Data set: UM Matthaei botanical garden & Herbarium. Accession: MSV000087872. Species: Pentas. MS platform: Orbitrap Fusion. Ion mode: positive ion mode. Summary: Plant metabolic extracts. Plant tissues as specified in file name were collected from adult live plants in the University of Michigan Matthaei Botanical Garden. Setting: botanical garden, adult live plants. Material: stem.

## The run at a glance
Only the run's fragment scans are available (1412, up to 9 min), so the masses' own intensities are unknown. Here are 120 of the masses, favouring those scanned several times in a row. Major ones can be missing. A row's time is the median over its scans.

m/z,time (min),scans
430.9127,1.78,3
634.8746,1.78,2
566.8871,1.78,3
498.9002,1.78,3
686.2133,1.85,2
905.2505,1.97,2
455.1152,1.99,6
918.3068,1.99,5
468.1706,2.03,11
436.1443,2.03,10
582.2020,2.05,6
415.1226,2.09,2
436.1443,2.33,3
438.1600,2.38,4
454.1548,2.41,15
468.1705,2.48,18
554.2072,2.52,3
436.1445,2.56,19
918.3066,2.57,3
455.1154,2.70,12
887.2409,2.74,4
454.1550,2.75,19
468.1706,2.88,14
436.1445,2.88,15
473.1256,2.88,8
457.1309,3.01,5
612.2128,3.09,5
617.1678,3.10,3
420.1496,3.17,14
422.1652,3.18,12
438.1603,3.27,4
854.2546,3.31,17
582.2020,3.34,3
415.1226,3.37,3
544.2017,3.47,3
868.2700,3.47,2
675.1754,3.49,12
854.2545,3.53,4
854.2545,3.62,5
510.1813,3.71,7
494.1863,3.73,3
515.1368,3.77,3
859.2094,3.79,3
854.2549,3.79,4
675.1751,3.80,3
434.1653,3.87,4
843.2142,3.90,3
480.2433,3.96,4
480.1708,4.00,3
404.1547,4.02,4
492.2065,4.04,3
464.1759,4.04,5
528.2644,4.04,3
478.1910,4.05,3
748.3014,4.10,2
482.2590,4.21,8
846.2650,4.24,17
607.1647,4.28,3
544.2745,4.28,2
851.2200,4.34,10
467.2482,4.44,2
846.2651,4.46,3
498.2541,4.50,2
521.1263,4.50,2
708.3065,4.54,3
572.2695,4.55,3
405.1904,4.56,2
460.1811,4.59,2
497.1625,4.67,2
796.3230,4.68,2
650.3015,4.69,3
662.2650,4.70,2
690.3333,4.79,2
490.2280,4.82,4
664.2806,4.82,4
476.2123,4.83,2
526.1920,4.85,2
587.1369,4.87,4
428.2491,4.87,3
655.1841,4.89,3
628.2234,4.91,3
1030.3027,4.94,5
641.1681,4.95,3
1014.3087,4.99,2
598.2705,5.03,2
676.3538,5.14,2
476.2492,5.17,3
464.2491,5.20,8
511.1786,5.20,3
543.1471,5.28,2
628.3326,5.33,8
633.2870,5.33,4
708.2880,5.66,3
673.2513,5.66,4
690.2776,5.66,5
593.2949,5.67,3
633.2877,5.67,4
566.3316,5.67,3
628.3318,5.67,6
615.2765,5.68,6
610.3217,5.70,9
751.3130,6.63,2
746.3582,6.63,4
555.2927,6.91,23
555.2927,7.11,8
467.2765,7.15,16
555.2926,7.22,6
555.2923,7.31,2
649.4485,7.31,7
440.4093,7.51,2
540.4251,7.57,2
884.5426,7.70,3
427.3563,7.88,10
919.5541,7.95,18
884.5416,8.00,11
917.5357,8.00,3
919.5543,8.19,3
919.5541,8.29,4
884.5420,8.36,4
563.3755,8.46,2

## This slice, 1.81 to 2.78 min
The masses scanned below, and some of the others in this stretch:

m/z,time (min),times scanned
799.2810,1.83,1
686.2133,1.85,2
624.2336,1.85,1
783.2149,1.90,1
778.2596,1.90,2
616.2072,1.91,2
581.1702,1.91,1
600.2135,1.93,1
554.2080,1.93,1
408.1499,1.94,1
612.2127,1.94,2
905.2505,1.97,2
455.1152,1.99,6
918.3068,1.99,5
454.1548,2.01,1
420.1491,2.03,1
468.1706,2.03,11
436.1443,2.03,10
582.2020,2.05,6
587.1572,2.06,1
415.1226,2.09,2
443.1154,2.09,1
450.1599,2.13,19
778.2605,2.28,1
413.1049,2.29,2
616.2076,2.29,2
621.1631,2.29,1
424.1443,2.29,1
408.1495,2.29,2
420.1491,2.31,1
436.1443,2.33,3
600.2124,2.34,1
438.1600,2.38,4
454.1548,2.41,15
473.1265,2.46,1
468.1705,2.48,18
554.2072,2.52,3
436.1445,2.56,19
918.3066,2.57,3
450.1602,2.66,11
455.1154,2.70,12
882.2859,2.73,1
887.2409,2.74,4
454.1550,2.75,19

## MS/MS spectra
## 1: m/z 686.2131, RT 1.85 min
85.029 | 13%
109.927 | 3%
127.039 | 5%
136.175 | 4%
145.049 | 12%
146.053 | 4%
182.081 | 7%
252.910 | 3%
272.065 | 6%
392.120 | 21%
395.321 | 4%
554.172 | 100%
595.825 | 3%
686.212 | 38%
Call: Mass differences fit C5H8O4 to 554.172. Small ions: 145.049 C6H9O4+, 127.039 C6H7O3+, 85.029 C4H5O2+. Formula: undetermined. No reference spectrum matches.

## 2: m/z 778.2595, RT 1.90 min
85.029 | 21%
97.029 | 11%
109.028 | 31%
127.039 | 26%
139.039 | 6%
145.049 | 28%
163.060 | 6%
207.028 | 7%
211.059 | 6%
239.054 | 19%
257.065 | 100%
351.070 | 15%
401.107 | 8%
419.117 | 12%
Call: Ion C29H48NO23+, likely [M+NH4]+ of C29H44O23; structure open.
Fragment ions:
  85.029 C4H5O2+
  97.029 C5H5O2+
  109.028 C6H5O2+
  127.039 C6H7O3+
  139.039 C7H7O3+
  145.049 C6H9O4+
  163.060 C6H11O5+
  207.028 C10H7O5+
  211.059 C10H11O5+
  239.054 C11H11O6+
  257.065 C11H13O7+
  351.070 C16H15O9+
  401.107 C17H21O11+
  419.117 C17H23O12+

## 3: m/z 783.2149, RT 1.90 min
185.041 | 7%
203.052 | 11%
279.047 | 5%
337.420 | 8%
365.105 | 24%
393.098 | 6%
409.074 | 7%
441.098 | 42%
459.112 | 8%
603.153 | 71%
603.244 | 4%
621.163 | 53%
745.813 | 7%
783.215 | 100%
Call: Elutes with scan 2, and the two masses fit one molecule, C29H44O23, as [M+NH4]+ there and [M+Na]+ here. The ion is then C29H44NaO23+.
Fragment ions:
  185.041 C6H10NaO5+
  203.052 C6H12NaO6+
  279.047 C11H12NaO7+
  365.105 C12H22NaO11+
  393.098 C13H22NaO12+
  409.074 C16H18NaO11+
  441.098 C17H22NaO12+
  603.153 C23H32NaO17+ (loss of C6H12O6)
  621.163 C23H34NaO18+ (loss of C6H10O5)
  783.215 precursor

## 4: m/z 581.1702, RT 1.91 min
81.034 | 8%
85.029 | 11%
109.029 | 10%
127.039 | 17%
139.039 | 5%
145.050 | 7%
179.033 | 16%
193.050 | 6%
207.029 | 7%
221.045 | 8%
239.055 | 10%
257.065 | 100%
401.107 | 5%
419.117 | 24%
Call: Ion C23H33O17+, likely [M+H]+ of C23H32O17; structure open.
Fragment ions:
  81.034 C5H5O+
  85.029 C4H5O2+
  109.029 C6H5O2+
  127.039 C6H7O3+
  139.039 C7H7O3+
  145.050 C6H9O4+
  179.033 C9H7O4+
  193.050 C10H9O4+
  207.029 C10H7O5+
  239.055 C11H11O6+
  257.065 C11H13O7+
  401.107 C17H21O11+ (loss of C6H12O6)
  419.117 C17H23O12+ (loss of C6H10O5)

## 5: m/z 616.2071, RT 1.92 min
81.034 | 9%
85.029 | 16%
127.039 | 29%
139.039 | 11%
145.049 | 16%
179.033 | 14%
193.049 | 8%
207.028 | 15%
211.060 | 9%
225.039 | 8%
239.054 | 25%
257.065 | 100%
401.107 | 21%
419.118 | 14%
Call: Ion C23H38NO18+, likely [M+NH4]+ of C23H34O18; structure open.
Fragment ions:
  81.034 C5H5O+
  85.029 C4H5O2+
  127.039 C6H7O3+
  139.039 C7H7O3+
  145.049 C6H9O4+
  179.033 C9H7O4+
  193.049 C10H9O4+
  207.028 C10H7O5+
  211.060 C10H11O5+
  225.039 C10H9O6+
  239.054 C11H11O6+
  257.065 C11H13O7+
  419.118 C17H23O12+ (loss of C6H15NO6)

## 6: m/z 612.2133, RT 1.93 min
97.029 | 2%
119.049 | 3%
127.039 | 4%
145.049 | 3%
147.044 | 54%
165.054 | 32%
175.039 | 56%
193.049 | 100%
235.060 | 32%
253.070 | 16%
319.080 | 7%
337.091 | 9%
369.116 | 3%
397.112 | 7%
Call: Ion C24H38NO17+, likely [M+NH4]+ of C24H34O17; structure open. Class: Prenol lipids.
Fragment ions:
  147.044 C9H7O2+
  165.054 C9H9O3+
  175.039 C10H7O3+
  193.049 C10H9O4+
  235.060 C12H11O5+
  253.070 C12H13O6+
  319.080 C16H15O7+

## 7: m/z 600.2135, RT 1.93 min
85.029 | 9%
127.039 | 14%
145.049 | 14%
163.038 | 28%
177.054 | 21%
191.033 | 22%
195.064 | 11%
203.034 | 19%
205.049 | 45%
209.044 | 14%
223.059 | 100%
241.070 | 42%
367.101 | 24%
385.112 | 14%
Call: Ion C23H38NO17+, likely [M+NH4]+ of C23H34O17; structure open.
Fragment ions:
  85.029 C4H5O2+
  127.039 C6H7O3+
  145.049 C6H9O4+
  163.038 C9H7O3+
  177.054 C10H9O3+
  191.033 C10H7O4+
  195.064 C10H11O4+
  203.034 C11H7O4+
  205.049 C11H9O4+
  209.044 C10H9O5+
  223.059 C11H11O5+
  241.070 C11H13O6+

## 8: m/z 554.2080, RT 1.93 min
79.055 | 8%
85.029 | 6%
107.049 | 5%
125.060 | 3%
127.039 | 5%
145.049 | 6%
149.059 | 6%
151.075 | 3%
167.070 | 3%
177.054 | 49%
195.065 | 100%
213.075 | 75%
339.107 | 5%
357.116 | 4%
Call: Ion C22H36NO15+, likely [M+NH4]+ of C22H32O15; structure open.
Fragment ions:
  79.055 C6H7+
  85.029 C4H5O2+
  107.049 C7H7O+
  127.039 C6H7O3+
  145.049 C6H9O4+
  149.059 C9H9O2+
  177.054 C10H9O3+
  195.065 C10H11O4+
  213.075 C10H13O5+

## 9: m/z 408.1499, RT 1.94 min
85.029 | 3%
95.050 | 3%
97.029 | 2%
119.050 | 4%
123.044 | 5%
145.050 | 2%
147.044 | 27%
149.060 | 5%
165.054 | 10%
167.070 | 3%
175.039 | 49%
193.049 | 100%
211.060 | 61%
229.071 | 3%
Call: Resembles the [M+NH4]+ spectrum of Theviridoside (COC(=O)C1=COC(OC2OC(CO)C(O)C(O)C2O)C2C(CO)=CCC12O, m/z 422.1657); the precursor differs by -CH2. Ion C16H26NO11+, neutral C16H22O11. Treat the relationship as a lead only.
Fragment ions:
  95.050 C6H7O+
  119.050 C8H7O+
  147.044 C9H7O2+
  165.054 C9H9O3+
  175.039 C10H7O3+
  193.049 C10H9O4+
  211.060 C10H11O5+ (loss of C6H15NO6)

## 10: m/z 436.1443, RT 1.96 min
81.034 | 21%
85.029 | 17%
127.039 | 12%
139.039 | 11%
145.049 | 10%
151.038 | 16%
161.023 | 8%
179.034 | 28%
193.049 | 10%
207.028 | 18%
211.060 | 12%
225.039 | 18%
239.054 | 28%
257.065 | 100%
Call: Level 3: related to the [M+NH4]+ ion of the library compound, COC(=O)C1=COC(OC2OC(CO)C(O)C(O)C2O)C2C(C)CC(=O)C12O, with +O -H2 (+13.9793 Da). That gives C17H22O12 ([M+NH4]+). Treat the relationship as a lead only.
Fragment ions:
  81.034 C5H5O+
  85.029 C4H5O2+
  127.039 C6H7O3+
  145.049 C6H9O4+
  151.038 C8H7O3+
  161.023 C9H5O3+
  179.034 C9H7O4+
  193.049 C10H9O4+
  207.028 C10H7O5+
  211.060 C10H11O5+
  225.039 C10H9O6+
  239.054 C11H11O6+ (loss of C6H15NO6)
  257.065 C11H13O7+ (loss of C6H13NO5)

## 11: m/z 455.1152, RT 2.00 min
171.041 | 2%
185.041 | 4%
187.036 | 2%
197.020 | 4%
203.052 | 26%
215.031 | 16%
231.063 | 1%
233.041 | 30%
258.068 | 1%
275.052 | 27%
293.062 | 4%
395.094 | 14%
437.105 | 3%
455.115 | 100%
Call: Ion formula C18H24NaO12+; adduct and structure open. Class: Prenol lipids.
Fragment ions:
  171.041 C9H8NaO2+
  185.041 C6H10NaO5+
  187.036 C9H8NaO3+
  197.020 C10H6NaO3+
  203.052 C6H12NaO6+
  215.031 C10H8NaO4+
  231.063 C11H12NaO4+
  233.041 C10H10NaO5+
  275.052 C12H12NaO6+ (loss of C6H12O6)
  293.062 C12H14NaO7+ (loss of C6H10O5)
  395.094 C16H20NaO10+ (loss of C2H4O2)
  437.105 C18H22NaO11+ (loss of H2O)
  455.115 precursor

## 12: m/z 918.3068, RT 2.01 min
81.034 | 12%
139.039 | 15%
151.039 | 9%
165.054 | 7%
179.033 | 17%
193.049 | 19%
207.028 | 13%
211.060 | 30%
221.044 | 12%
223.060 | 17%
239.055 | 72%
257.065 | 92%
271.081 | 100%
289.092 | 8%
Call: Ion C36H56NO26+, likely [2M+NH4]+ of C18H26O13; structure open. This ion alone may not settle the call.
Fragment ions:
  81.034 C5H5O+
  139.039 C7H7O3+
  151.039 C8H7O3+
  165.054 C9H9O3+
  179.033 C9H7O4+
  193.049 C10H9O4+
  207.028 C10H7O5+
  211.060 C10H11O5+
  221.044 C11H9O5+
  223.060 C11H11O5+
  239.055 C11H11O6+
  257.065 C11H13O7+
  271.081 C12H15O7+
  289.092 C12H17O8+

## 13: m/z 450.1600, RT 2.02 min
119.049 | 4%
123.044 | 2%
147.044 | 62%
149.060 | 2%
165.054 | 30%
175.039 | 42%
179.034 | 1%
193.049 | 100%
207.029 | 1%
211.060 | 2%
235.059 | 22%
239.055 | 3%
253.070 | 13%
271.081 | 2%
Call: Putatively Asperulosidic acid (C18H24O12, [M+NH4]+): CC(=O)OCC1=CC(O)C2C(C(=O)O)=COC(OC3OC(CO)C(O)C(O)C3O)C12 No standard was run, so an isomer is possible.
Fragment ions:
  147.044 C9H7O2+
  165.054 C9H9O3+
  175.039 C10H7O3+
  193.049 C10H9O4+
  235.059 C12H11O5+
  253.070 C12H13O6+ (loss of C6H15NO6)

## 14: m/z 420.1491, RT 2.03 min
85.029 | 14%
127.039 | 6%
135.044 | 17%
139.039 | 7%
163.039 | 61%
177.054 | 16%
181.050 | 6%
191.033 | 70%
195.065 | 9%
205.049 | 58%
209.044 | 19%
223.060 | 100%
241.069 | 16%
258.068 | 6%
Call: Ion C17H26NO11+, likely [M+NH4]+ of C17H22O11; structure open.
Fragment ions:
  85.029 C4H5O2+
  127.039 C6H7O3+
  135.044 C8H7O2+
  139.039 C7H7O3+
  163.039 C9H7O3+
  177.054 C10H9O3+
  181.050 C9H9O4+
  191.033 C10H7O4+
  195.065 C10H11O4+
  205.049 C11H9O4+
  209.044 C10H9O5+
  223.060 C11H11O5+ (loss of C6H15NO6)
  241.069 C11H13O6+ (loss of C6H13NO5)
Possible structures for C17H22O11 [M+NH4]+ (probability):
  COC(=O)C1=COC(OC2OC(CO)C(O)C(O)C2O)C2C1C=CC2(O)C=O: 0.24
  10-methylixoside, COC(=O)C1=CCC2C(C(=O)O)=COC(OC3OC(CO)C(O)C(O)C3O)C12: 0.10
  COC(=O)C1=COC(OC2OC(CO)C(O)C(O)C2O)C2C(C(=O)O)=CCC12: 0.03
  COC(=O)C1=COC(OC2OC(CO)C(O)C(O)C2O)C2C(C)=CC(=O)C12O (in silico): 0.03
  other: 0.60

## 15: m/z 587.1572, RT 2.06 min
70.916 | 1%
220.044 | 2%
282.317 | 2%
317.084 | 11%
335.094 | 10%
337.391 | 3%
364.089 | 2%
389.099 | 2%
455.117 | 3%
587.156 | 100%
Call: Tentative composition C23H32NaO16+.
Fragment ions:
  317.084 C11H18NaO9+
  335.094 C11H20NaO10+
  587.156 precursor
Possible structures for C23H32O16 [M+Na]+ (probability):
  COC(=O)C1=COC(OC2OC(CO)C(O)C(O)C2OC2OCC(O)C(O)C2O)C2CCC(=O)C12C(=O)OC (in silico): 0.05
  COC(=O)C1=COC(OC2OC(CO)C(O)C(OC3OCC(O)C(O)C3O)C2O)C2CCC(=O)C12C(=O)OC (in silico): 0.03
  COC(=O)C1=COC(OC2OC(CO)C(O)C(OC3OCC(O)C(O)C3O)C2O)C2C1C=CC2(O)C(=O)OC (in silico): 0.03
  other: 0.89

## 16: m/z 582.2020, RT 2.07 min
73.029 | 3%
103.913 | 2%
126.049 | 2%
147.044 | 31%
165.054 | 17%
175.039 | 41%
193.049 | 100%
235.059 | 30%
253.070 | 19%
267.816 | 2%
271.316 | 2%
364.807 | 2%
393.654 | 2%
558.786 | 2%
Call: Ion C23H36NO16+, likely [M+NH4]+ of C23H32O16; structure open. Class: Prenol lipids.
Fragment ions:
  147.044 C9H7O2+
  165.054 C9H9O3+
  175.039 C10H7O3+
  193.049 C10H9O4+
  235.059 C12H11O5+
  253.070 C12H13O6+

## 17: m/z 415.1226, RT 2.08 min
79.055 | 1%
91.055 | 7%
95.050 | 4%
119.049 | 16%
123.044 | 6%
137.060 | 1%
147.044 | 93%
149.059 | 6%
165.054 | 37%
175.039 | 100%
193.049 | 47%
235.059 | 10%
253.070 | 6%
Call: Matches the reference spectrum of Asperulosidic acid. Formula C18H24O12, ion [M+H-H2O]+, structure CC(=O)OCC1=CC(O)C2C(C(=O)O)=COC(OC3OC(CO)C(O)C(O)C3O)C12. Regioisomers cannot be ruled out by MS2.
Fragment ions:
  79.055 C6H7+
  91.055 C7H7+
  95.050 C6H7O+
  119.049 C8H7O+
  123.044 C7H7O2+
  147.044 C9H7O2+
  149.059 C9H9O2+
  165.054 C9H9O3+
  175.039 C10H7O3+
  193.049 C10H9O4+
  235.059 C12H11O5+ (loss of C6H12O6)
  253.070 C12H13O6+ (loss of C6H10O5)

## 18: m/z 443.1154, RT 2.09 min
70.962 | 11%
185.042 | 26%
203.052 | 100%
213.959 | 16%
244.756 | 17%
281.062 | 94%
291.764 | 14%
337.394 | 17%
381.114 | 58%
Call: Mass differences fit C6H10O5 to 281.062. Tentative formulas, best first: C17H24NaO12+ 0.64; C23H23O7S+ 0.35. Top candidate: [M+Na]+ of C17H24O12. Under C17H24NaO12+: peaks explained: 381.114 C16H22NaO9+, 281.062 C11H14NaO7+, 203.052 C6H12NaO6+, 185.042 C6H10NaO5+. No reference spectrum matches.

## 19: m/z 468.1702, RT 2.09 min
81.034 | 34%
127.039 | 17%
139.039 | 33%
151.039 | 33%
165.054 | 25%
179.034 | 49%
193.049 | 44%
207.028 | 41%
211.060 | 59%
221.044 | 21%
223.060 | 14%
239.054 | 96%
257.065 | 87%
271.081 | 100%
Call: Elutes with scan 12, and together they fit one molecule, C18H26O13, as [2M+NH4]+ there and [M+NH4]+ here. So this ion is probably C18H30NO13+.
Fragment ions:
  81.034 C5H5O+
  127.039 C6H7O3+
  139.039 C7H7O3+
  151.039 C8H7O3+
  165.054 C9H9O3+
  179.034 C9H7O4+
  193.049 C10H9O4+
  207.028 C10H7O5+
  211.060 C10H11O5+
  221.044 C11H9O5+
  223.060 C11H11O5+
  239.054 C11H11O6+
  257.065 C11H13O7+
  271.081 C12H15O7+ (loss of C6H15NO6)

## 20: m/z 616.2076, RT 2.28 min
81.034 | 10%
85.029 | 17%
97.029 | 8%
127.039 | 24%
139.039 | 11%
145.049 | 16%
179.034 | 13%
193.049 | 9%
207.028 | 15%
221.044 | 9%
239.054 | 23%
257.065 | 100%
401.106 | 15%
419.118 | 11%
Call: Ion C23H38NO18+, likely [M+NH4]+ of C23H34O18; structure open.
Fragment ions:
  81.034 C5H5O+
  85.029 C4H5O2+
  97.029 C5H5O2+
  127.039 C6H7O3+
  139.039 C7H7O3+
  145.049 C6H9O4+
  179.034 C9H7O4+
  193.049 C10H9O4+
  207.028 C10H7O5+
  221.044 C11H9O5+
  239.054 C11H11O6+
  257.065 C11H13O7+
  419.118 C17H23O12+ (loss of C6H15NO6)

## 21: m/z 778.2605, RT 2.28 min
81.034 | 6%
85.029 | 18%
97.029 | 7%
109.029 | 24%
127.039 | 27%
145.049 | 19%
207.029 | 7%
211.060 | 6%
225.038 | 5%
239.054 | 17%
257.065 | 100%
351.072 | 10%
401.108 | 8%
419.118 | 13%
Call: Ion C29H48NO23+, likely [M+NH4]+ of C29H44O23; structure open.
Fragment ions:
  81.034 C5H5O+
  85.029 C4H5O2+
  97.029 C5H5O2+
  109.029 C6H5O2+
  127.039 C6H7O3+
  145.049 C6H9O4+
  207.029 C10H7O5+
  211.060 C10H11O5+
  225.038 C10H9O6+
  239.054 C11H11O6+
  257.065 C11H13O7+
  401.108 C17H21O11+
  419.118 C17H23O12+

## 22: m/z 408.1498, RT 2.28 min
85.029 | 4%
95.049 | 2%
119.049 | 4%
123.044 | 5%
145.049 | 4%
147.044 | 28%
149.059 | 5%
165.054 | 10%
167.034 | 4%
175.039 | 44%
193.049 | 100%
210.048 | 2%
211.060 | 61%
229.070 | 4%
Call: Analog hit: Theviridoside | COC(=O)C1=COC(OC2OC(CO)C(O)C(O)C2O)C2C(CO)=CCC12O | [M+NH4]+ | delta -14.0157 | -CH2. Ion C16H26NO11+, neutral C16H22O11. Treat the relationship as a lead only.
Fragment ions:
  95.049 C6H7O+
  119.049 C8H7O+
  147.044 C9H7O2+
  165.054 C9H9O3+
  175.039 C10H7O3+
  193.049 C10H9O4+
  211.060 C10H11O5+ (loss of C6H15NO6)

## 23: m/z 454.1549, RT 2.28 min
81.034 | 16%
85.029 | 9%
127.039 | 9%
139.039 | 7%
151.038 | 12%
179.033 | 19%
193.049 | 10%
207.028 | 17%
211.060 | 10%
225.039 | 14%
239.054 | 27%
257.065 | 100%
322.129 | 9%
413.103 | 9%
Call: Ion C17H28NO13+, likely [M+NH4]+ of C17H24O13; structure open.
Fragment ions:
  81.034 C5H5O+
  85.029 C4H5O2+
  127.039 C6H7O3+
  139.039 C7H7O3+
  151.038 C8H7O3+
  179.033 C9H7O4+
  193.049 C10H9O4+
  207.028 C10H7O5+
  211.060 C10H11O5+
  225.039 C10H9O6+
  239.054 C11H11O6+
  257.065 C11H13O7+ (loss of C6H15NO6)
  322.129 C16H20NO6+

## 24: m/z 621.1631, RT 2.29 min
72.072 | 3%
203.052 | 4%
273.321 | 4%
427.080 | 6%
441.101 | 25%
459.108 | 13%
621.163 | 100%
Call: Comes out with scan 20, and the two masses fit one molecule, C23H34O18, as [M+NH4]+ there and [M+Na]+ here. So this ion is probably C23H34NaO18+.
Fragment ions:
  203.052 C6H12NaO6+
  441.101 C17H22NaO12+ (loss of C6H12O6)
  459.108 C17H24NaO13+ (loss of C6H10O5)
  621.163 precursor

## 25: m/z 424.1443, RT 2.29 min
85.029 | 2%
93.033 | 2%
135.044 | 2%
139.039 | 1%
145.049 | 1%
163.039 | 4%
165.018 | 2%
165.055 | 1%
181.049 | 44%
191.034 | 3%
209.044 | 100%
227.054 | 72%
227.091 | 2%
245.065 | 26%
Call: Ion formula C16H26NO12+; adduct and structure open. Class: Prenol lipids.
Fragment ions:
  163.039 C9H7O3+
  181.049 C9H9O4+
  209.044 C10H9O5+
  227.054 C10H11O6+ (loss of C6H15NO6)
  245.065 C10H13O7+ (loss of C6H13NO5)

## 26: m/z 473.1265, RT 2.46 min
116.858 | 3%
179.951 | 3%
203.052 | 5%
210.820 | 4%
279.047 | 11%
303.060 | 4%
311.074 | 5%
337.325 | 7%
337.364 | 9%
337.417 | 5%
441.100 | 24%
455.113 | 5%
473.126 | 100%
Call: Mass differences fit CH4O to 441.100, C6H10O5 to 311.074. Formula: undetermined. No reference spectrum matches.

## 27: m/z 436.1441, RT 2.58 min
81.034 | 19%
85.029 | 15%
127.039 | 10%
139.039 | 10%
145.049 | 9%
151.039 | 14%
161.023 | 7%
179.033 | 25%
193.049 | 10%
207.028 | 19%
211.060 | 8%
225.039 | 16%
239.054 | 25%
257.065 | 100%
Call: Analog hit: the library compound | COC(=O)C1=COC(OC2OC(CO)C(O)C(O)C2O)C2C(C)CC(=O)C12O | [M+NH4]+ | delta +13.9793 | +O -H2. Formula C17H22O12, [M+NH4]+. Probably CH2 oxidized to a carbonyl; the site is not known. The formula is firmer than the structure.
Fragment ions:
  81.034 C5H5O+
  85.029 C4H5O2+
  127.039 C6H7O3+
  145.049 C6H9O4+
  151.039 C8H7O3+
  161.023 C9H5O3+
  179.033 C9H7O4+
  193.049 C10H9O4+
  207.028 C10H7O5+
  211.060 C10H11O5+
  225.039 C10H9O6+
  239.054 C11H11O6+ (loss of C6H15NO6)
  257.065 C11H13O7+ (loss of C6H13NO5)

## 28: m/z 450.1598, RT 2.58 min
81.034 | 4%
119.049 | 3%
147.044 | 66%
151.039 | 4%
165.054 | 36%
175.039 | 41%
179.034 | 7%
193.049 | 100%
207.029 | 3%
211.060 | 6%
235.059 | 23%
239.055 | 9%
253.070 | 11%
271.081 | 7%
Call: [M+NH4]+ of C18H24O12. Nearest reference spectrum Asperulosidic acid, CC(=O)OCC1=CC(O)C2C(C(=O)O)=COC(OC3OC(CO)C(O)C(O)C3O)C12; the fit is partial, so an isomer is as likely.
Fragment ions:
  147.044 C9H7O2+
  165.054 C9H9O3+
  175.039 C10H7O3+
  193.049 C10H9O4+
  235.059 C12H11O5+
  253.070 C12H13O6+ (loss of C6H15NO6)

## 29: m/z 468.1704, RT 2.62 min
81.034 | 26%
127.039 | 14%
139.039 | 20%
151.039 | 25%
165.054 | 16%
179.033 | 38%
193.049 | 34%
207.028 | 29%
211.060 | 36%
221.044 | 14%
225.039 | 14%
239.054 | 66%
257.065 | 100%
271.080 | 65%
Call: Ion formula C18H30NO13+; adduct and structure open.
Fragment ions:
  81.034 C5H5O+
  127.039 C6H7O3+
  139.039 C7H7O3+
  151.039 C8H7O3+
  165.054 C9H9O3+
  179.033 C9H7O4+
  193.049 C10H9O4+
  207.028 C10H7O5+
  211.060 C10H11O5+
  221.044 C11H9O5+
  225.039 C10H9O6+
  239.054 C11H11O6+
  257.065 C11H13O7+
  271.080 C12H15O7+ (loss of C6H15NO6)

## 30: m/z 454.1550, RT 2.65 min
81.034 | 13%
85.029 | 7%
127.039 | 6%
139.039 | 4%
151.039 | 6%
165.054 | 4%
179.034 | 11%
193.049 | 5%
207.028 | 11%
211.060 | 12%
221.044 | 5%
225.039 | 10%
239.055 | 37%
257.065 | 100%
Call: Ion C17H28NO13+, likely [M+NH4]+ of C17H24O13; structure open. Class: Prenol lipids.
Fragment ions:
  81.034 C5H5O+
  85.029 C4H5O2+
  127.039 C6H7O3+
  139.039 C7H7O3+
  151.039 C8H7O3+
  165.054 C9H9O3+
  179.034 C9H7O4+
  193.049 C10H9O4+
  207.028 C10H7O5+
  211.060 C10H11O5+
  221.044 C11H9O5+
  225.039 C10H9O6+
  239.055 C11H11O6+
  257.065 C11H13O7+ (loss of C6H15NO6)

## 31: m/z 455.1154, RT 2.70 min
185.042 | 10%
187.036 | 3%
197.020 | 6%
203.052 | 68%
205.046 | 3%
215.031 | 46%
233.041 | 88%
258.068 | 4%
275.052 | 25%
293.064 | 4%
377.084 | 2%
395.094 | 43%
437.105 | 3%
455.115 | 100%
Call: Likely Asperulosidic acid, CC(=O)OCC1=CC(O)C2C(C(=O)O)=COC(OC3OC(CO)C(O)C(O)C3O)C12 or a close isomer (C18H24O12, [M+Na]+). Class: Prenol lipids.
Fragment ions:
  185.042 C6H10NaO5+
  197.020 C10H6NaO3+
  203.052 C6H12NaO6+
  215.031 C10H8NaO4+
  233.041 C10H10NaO5+
  275.052 C12H12NaO6+ (loss of C6H12O6)
  293.064 C12H14NaO7+ (loss of C6H10O5)
  395.094 C16H20NaO10+ (loss of C2H4O2)
  455.115 precursor
Possible structures for C18H24O12 [M+Na]+ (probability):
  Asperulosidic acid, CC(=O)OCC1=CC(O)C2C(C(=O)O)=COC(OC3OC(CO)C(O)C(O)C3O)C12: 0.12
  6-O-Acetylscandoside, CC(=O)OC1C=C(CO)C2C(OC3OC(CO)C(O)C(O)C3O)OC=C(C(=O)O)C12: 0.11
  CC(=O)OCC1=CC(O)C2C(C(=O)O)=COC(OC3C(CO)OC(O)C(O)C3O)C12: 0.06
  CC(=O)OCC1=CC(O)C2C(C(=O)O)=COC(OCC3OC(O)C(O)C(O)C3O)C12: 0.03
  other: 0.68

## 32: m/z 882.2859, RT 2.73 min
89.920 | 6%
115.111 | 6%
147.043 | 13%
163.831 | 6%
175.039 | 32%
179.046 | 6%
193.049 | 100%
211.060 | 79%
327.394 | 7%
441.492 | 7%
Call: Tentative composition C36H52NO24+. This ion alone may not settle the call.
Fragment ions:
  115.111 C7H15O+
  147.043 C9H7O2+
  175.039 C10H7O3+
  193.049 C10H9O4+
  211.060 C10H11O5+

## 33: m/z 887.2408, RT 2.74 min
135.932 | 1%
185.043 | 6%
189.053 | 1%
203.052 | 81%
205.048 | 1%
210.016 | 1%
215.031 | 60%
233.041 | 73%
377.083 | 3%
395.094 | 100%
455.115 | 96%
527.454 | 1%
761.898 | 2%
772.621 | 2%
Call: Appears at about the same time as scan 31, and the two masses fit one molecule, C18H24O12, as [M+Na]+ there and [2M+Na]+ here. So this ion is probably C36H48NaO24+.
Fragment ions:
  185.043 C6H10NaO5+
  203.052 C6H12NaO6+
  215.031 C10H8NaO4+
  233.041 C10H10NaO5+
  395.094 C16H20NaO10+
  455.115 C18H24NaO12+

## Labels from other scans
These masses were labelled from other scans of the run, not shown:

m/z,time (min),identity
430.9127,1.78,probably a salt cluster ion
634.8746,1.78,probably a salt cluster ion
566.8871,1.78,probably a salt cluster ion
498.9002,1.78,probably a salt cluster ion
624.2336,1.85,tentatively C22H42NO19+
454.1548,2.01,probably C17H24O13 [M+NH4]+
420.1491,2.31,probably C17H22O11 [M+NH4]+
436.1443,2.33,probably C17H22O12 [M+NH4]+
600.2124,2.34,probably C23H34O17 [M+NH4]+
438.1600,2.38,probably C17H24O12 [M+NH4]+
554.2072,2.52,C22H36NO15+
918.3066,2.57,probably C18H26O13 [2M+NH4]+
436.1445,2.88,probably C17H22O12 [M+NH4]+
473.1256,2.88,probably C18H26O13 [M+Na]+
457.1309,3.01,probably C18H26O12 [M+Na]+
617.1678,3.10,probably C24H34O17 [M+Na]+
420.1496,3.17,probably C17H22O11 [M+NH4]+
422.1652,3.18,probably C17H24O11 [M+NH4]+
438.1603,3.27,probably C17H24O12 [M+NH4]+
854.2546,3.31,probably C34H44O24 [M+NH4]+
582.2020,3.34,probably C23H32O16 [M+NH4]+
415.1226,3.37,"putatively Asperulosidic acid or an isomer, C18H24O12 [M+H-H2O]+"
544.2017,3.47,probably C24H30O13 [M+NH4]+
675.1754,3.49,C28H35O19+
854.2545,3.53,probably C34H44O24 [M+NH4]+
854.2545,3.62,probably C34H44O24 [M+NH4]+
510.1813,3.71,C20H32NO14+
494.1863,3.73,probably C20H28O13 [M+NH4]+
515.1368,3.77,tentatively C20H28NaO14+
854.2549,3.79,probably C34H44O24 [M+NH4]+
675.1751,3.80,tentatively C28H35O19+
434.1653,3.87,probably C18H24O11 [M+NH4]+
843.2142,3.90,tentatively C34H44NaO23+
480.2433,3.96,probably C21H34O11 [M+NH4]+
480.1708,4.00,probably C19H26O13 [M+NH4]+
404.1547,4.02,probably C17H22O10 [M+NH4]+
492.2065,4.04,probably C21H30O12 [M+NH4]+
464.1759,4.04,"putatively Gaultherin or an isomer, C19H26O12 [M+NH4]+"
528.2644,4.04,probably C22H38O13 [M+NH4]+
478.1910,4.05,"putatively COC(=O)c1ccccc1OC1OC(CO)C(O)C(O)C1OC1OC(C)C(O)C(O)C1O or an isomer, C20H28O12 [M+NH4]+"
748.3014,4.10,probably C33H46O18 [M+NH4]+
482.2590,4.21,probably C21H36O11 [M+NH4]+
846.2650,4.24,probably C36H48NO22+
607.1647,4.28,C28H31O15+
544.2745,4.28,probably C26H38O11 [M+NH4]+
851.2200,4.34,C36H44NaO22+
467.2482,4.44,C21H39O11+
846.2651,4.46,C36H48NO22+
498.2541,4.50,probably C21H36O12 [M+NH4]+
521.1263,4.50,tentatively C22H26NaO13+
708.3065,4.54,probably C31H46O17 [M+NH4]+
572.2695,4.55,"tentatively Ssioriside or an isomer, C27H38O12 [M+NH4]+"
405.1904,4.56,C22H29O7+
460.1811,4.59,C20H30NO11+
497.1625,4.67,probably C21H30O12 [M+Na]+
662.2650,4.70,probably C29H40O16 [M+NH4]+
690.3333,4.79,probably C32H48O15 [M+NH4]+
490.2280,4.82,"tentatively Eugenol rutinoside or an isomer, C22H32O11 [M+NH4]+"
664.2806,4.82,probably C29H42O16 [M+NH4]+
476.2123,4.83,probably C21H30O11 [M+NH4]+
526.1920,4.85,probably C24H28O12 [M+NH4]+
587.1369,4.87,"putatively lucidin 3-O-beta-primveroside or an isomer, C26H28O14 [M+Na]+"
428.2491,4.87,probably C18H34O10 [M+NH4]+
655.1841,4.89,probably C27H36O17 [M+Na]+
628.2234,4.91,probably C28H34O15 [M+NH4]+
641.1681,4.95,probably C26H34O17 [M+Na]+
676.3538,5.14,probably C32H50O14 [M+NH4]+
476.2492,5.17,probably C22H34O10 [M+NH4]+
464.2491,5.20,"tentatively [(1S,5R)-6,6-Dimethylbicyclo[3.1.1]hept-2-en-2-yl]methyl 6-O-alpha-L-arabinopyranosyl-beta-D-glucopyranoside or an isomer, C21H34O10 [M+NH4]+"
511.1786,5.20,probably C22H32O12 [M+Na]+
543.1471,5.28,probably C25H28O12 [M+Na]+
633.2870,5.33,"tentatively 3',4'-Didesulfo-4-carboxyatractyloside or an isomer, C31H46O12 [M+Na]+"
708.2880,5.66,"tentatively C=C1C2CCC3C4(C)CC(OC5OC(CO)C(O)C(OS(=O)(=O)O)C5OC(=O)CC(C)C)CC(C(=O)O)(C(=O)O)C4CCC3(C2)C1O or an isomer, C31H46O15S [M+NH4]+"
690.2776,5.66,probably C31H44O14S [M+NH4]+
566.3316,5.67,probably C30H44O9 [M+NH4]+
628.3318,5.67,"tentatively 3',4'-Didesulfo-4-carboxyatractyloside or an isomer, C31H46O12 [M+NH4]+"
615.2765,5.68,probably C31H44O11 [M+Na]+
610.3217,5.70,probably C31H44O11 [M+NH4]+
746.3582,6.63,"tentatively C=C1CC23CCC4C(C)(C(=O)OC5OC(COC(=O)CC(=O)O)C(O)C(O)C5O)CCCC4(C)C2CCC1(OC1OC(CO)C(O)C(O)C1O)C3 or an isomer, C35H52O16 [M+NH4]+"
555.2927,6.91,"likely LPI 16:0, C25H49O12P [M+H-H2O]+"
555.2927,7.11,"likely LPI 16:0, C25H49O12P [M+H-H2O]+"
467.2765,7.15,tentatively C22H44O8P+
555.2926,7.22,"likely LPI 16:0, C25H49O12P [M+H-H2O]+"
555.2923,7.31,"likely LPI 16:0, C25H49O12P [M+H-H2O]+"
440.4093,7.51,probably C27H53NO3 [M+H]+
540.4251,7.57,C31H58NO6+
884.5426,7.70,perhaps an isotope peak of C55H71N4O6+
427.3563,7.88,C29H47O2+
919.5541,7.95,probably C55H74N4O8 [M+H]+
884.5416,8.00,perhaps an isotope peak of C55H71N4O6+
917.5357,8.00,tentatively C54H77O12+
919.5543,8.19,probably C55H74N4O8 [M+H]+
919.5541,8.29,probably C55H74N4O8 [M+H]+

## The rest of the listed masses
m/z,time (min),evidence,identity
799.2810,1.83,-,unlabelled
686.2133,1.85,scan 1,unlabelled
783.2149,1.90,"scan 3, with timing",probably [M+Na]+ of the molecule that gives 778.2596 (C29H44O23)
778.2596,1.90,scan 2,probably C29H44O23 [M+NH4]+
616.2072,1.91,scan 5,probably C23H34O18 [M+NH4]+
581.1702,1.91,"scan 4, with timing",probably [M+H-H2O]+ of the molecule that gives 616.2072 (C23H34O18)
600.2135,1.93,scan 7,probably C23H34O17 [M+NH4]+
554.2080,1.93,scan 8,probably C22H32O15 [M+NH4]+
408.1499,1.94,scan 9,probably C16H22O11 [M+NH4]+
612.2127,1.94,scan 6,probably C24H34O17 [M+NH4]+
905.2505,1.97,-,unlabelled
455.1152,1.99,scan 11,C18H24NaO12+
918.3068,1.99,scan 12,probably C18H26O13 [2M+NH4]+
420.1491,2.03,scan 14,probably C17H22O11 [M+NH4]+
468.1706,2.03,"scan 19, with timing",probably [M+NH4]+ of the molecule that gives 918.3068 (C18H26O13)
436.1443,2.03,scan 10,probably C17H22O12 [M+NH4]+
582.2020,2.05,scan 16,probably C23H32O16 [M+NH4]+
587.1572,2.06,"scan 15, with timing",probably [M+Na]+ of the molecule that gives 582.2020 (C23H32O16)
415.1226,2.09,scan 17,"putatively Asperulosidic acid or an isomer, C18H24O12 [M+H-H2O]+"
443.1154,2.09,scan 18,unlabelled
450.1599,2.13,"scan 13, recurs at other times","putatively Asperulosidic acid or an isomer, C18H24O12 [M+NH4]+ (perhaps background, or a peak's tail)"
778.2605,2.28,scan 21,probably C29H44O23 [M+NH4]+
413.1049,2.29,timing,probably [M+Na]+ of the molecule that gives 408.1495 (C16H22O11)
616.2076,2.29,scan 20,probably C23H34O18 [M+NH4]+
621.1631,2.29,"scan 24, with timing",probably [M+Na]+ of the molecule that gives 616.2076 (C23H34O18)
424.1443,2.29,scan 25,C16H26NO12+
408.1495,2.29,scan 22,probably C16H22O11 [M+NH4]+
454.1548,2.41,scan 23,probably C17H24O13 [M+NH4]+
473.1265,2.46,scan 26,unlabelled
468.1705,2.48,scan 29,C18H30NO13+
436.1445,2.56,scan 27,probably C17H22O12 [M+NH4]+
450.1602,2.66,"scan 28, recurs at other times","tentatively Asperulosidic acid or an isomer, C18H24O12 [M+NH4]+ (perhaps background, or a peak's tail)"
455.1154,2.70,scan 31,"likely Asperulosidic acid or an isomer, C18H24O12 [M+Na]+"
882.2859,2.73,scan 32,tentatively C36H52NO24+
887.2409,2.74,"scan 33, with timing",probably [2M+Na]+ of the molecule that gives 455.1154 (likely Asperulosidic acid or an isomer)
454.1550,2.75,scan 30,probably C17H24O13 [M+NH4]+
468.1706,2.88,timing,probably [M+NH4]+ of the molecule that gives 473.1256 (C18H26O13)
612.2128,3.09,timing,probably [M+NH4]+ of the molecule that gives 617.1678 (C24H34O17)
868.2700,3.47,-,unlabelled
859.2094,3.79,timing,probably [M+Na]+ of the molecule that gives 854.2549 (C34H44O24)
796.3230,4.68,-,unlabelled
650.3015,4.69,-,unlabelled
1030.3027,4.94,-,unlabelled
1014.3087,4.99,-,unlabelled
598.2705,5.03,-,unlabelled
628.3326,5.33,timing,"probably [M+NH4]+ of the molecule that gives 633.2870 (tentatively 3',4'-Didesulfo-4-carboxyatractyloside or an isomer)"
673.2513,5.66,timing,probably [M+H-H2O]+ of the molecule that gives 708.2880 (C31H46O15S)
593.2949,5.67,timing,"probably [M+H-H2O]+ of the molecule that gives 628.3318 (tentatively 3',4'-Didesulfo-4-carboxyatractyloside or an isomer)"
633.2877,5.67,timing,"probably [M+Na]+ of the molecule that gives 628.3318 (tentatively 3',4'-Didesulfo-4-carboxyatractyloside or an isomer)"
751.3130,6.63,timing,probably [M+Na]+ of the molecule that gives 746.3582 (C35H52O16)
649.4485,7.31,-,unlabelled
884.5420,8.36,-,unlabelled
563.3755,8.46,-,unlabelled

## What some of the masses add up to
- At 1.90 min, 2 masses probably come from one molecule, C29H44O23: 778.2596 [M+NH4]+ and 783.2149 [M+Na]+.
- At 1.91 min, 2 masses probably come from one molecule, C23H34O18: 616.2072 [M+NH4]+ and 581.1702 [M+H-H2O]+.
- At 1.99 min, 2 masses probably come from one molecule, C18H26O13: 918.3068 [2M+NH4]+ and 468.1706 [M+NH4]+.
- At 2.05 min, 2 masses probably come from one molecule, C23H32O16: 582.2020 [M+NH4]+ and 587.1572 [M+Na]+.
- At 2.29 min, 2 masses probably come from one molecule, C23H34O18: 616.2076 [M+NH4]+ and 621.1631 [M+Na]+.
- At 2.29 min, 2 masses probably come from one molecule, C16H22O11: 408.1495 [M+NH4]+ and 413.1049 [M+Na]+.
- At 2.70 min, 2 masses probably come from one molecule, likely Asperulosidic acid or an isomer (C18H24O12): 455.1154 [M+Na]+ and 887.2409 [2M+Na]+.
- At 2.88 min, 2 masses probably come from one molecule, C18H26O13: 473.1256 [M+Na]+ and 468.1706 [M+NH4]+.
- At 3.10 min, 2 masses probably come from one molecule, C24H34O17: 617.1678 [M+Na]+ and 612.2128 [M+NH4]+.
- At 3.79 min, 2 masses probably come from one molecule, C34H44O24: 854.2549 [M+NH4]+ and 859.2094 [M+Na]+.
- At 5.33 min, 2 masses probably come from one molecule, tentatively 3',4'-Didesulfo-4-carboxyatractyloside or an isomer (C31H46O12): 633.2870 [M+Na]+ and 628.3326 [M+NH4]+.
- At 5.66 min, 2 masses probably come from one molecule, tentatively C=C1C2CCC3C4(C)CC(OC5OC(CO)C(O)C(OS(=O)(=O)O)C5OC(=O)CC(C)C)CC(C(=O)O)(C(=O)O)C4CCC3(C2)C1O or an isomer (C31H46O15S): 708.2880 [M+NH4]+ and 673.2513 [M+H-H2O]+.
- At 5.67 min, 3 masses probably come from one molecule, tentatively 3',4'-Didesulfo-4-carboxyatractyloside or an isomer (C31H46O12): 628.3318 [M+NH4]+, 633.2877 [M+Na]+ and 593.2949 [M+H-H2O]+.
- At 6.63 min, 2 masses probably come from one molecule, tentatively C=C1CC23CCC4C(C)(C(=O)OC5OC(COC(=O)CC(=O)O)C(O)C(O)C5O)CCCC4(C)C2CCC1(OC1OC(CO)C(O)C(O)C1O)C3 or an isomer (C35H52O16): 746.3582 [M+NH4]+ and 751.3130 [M+Na]+.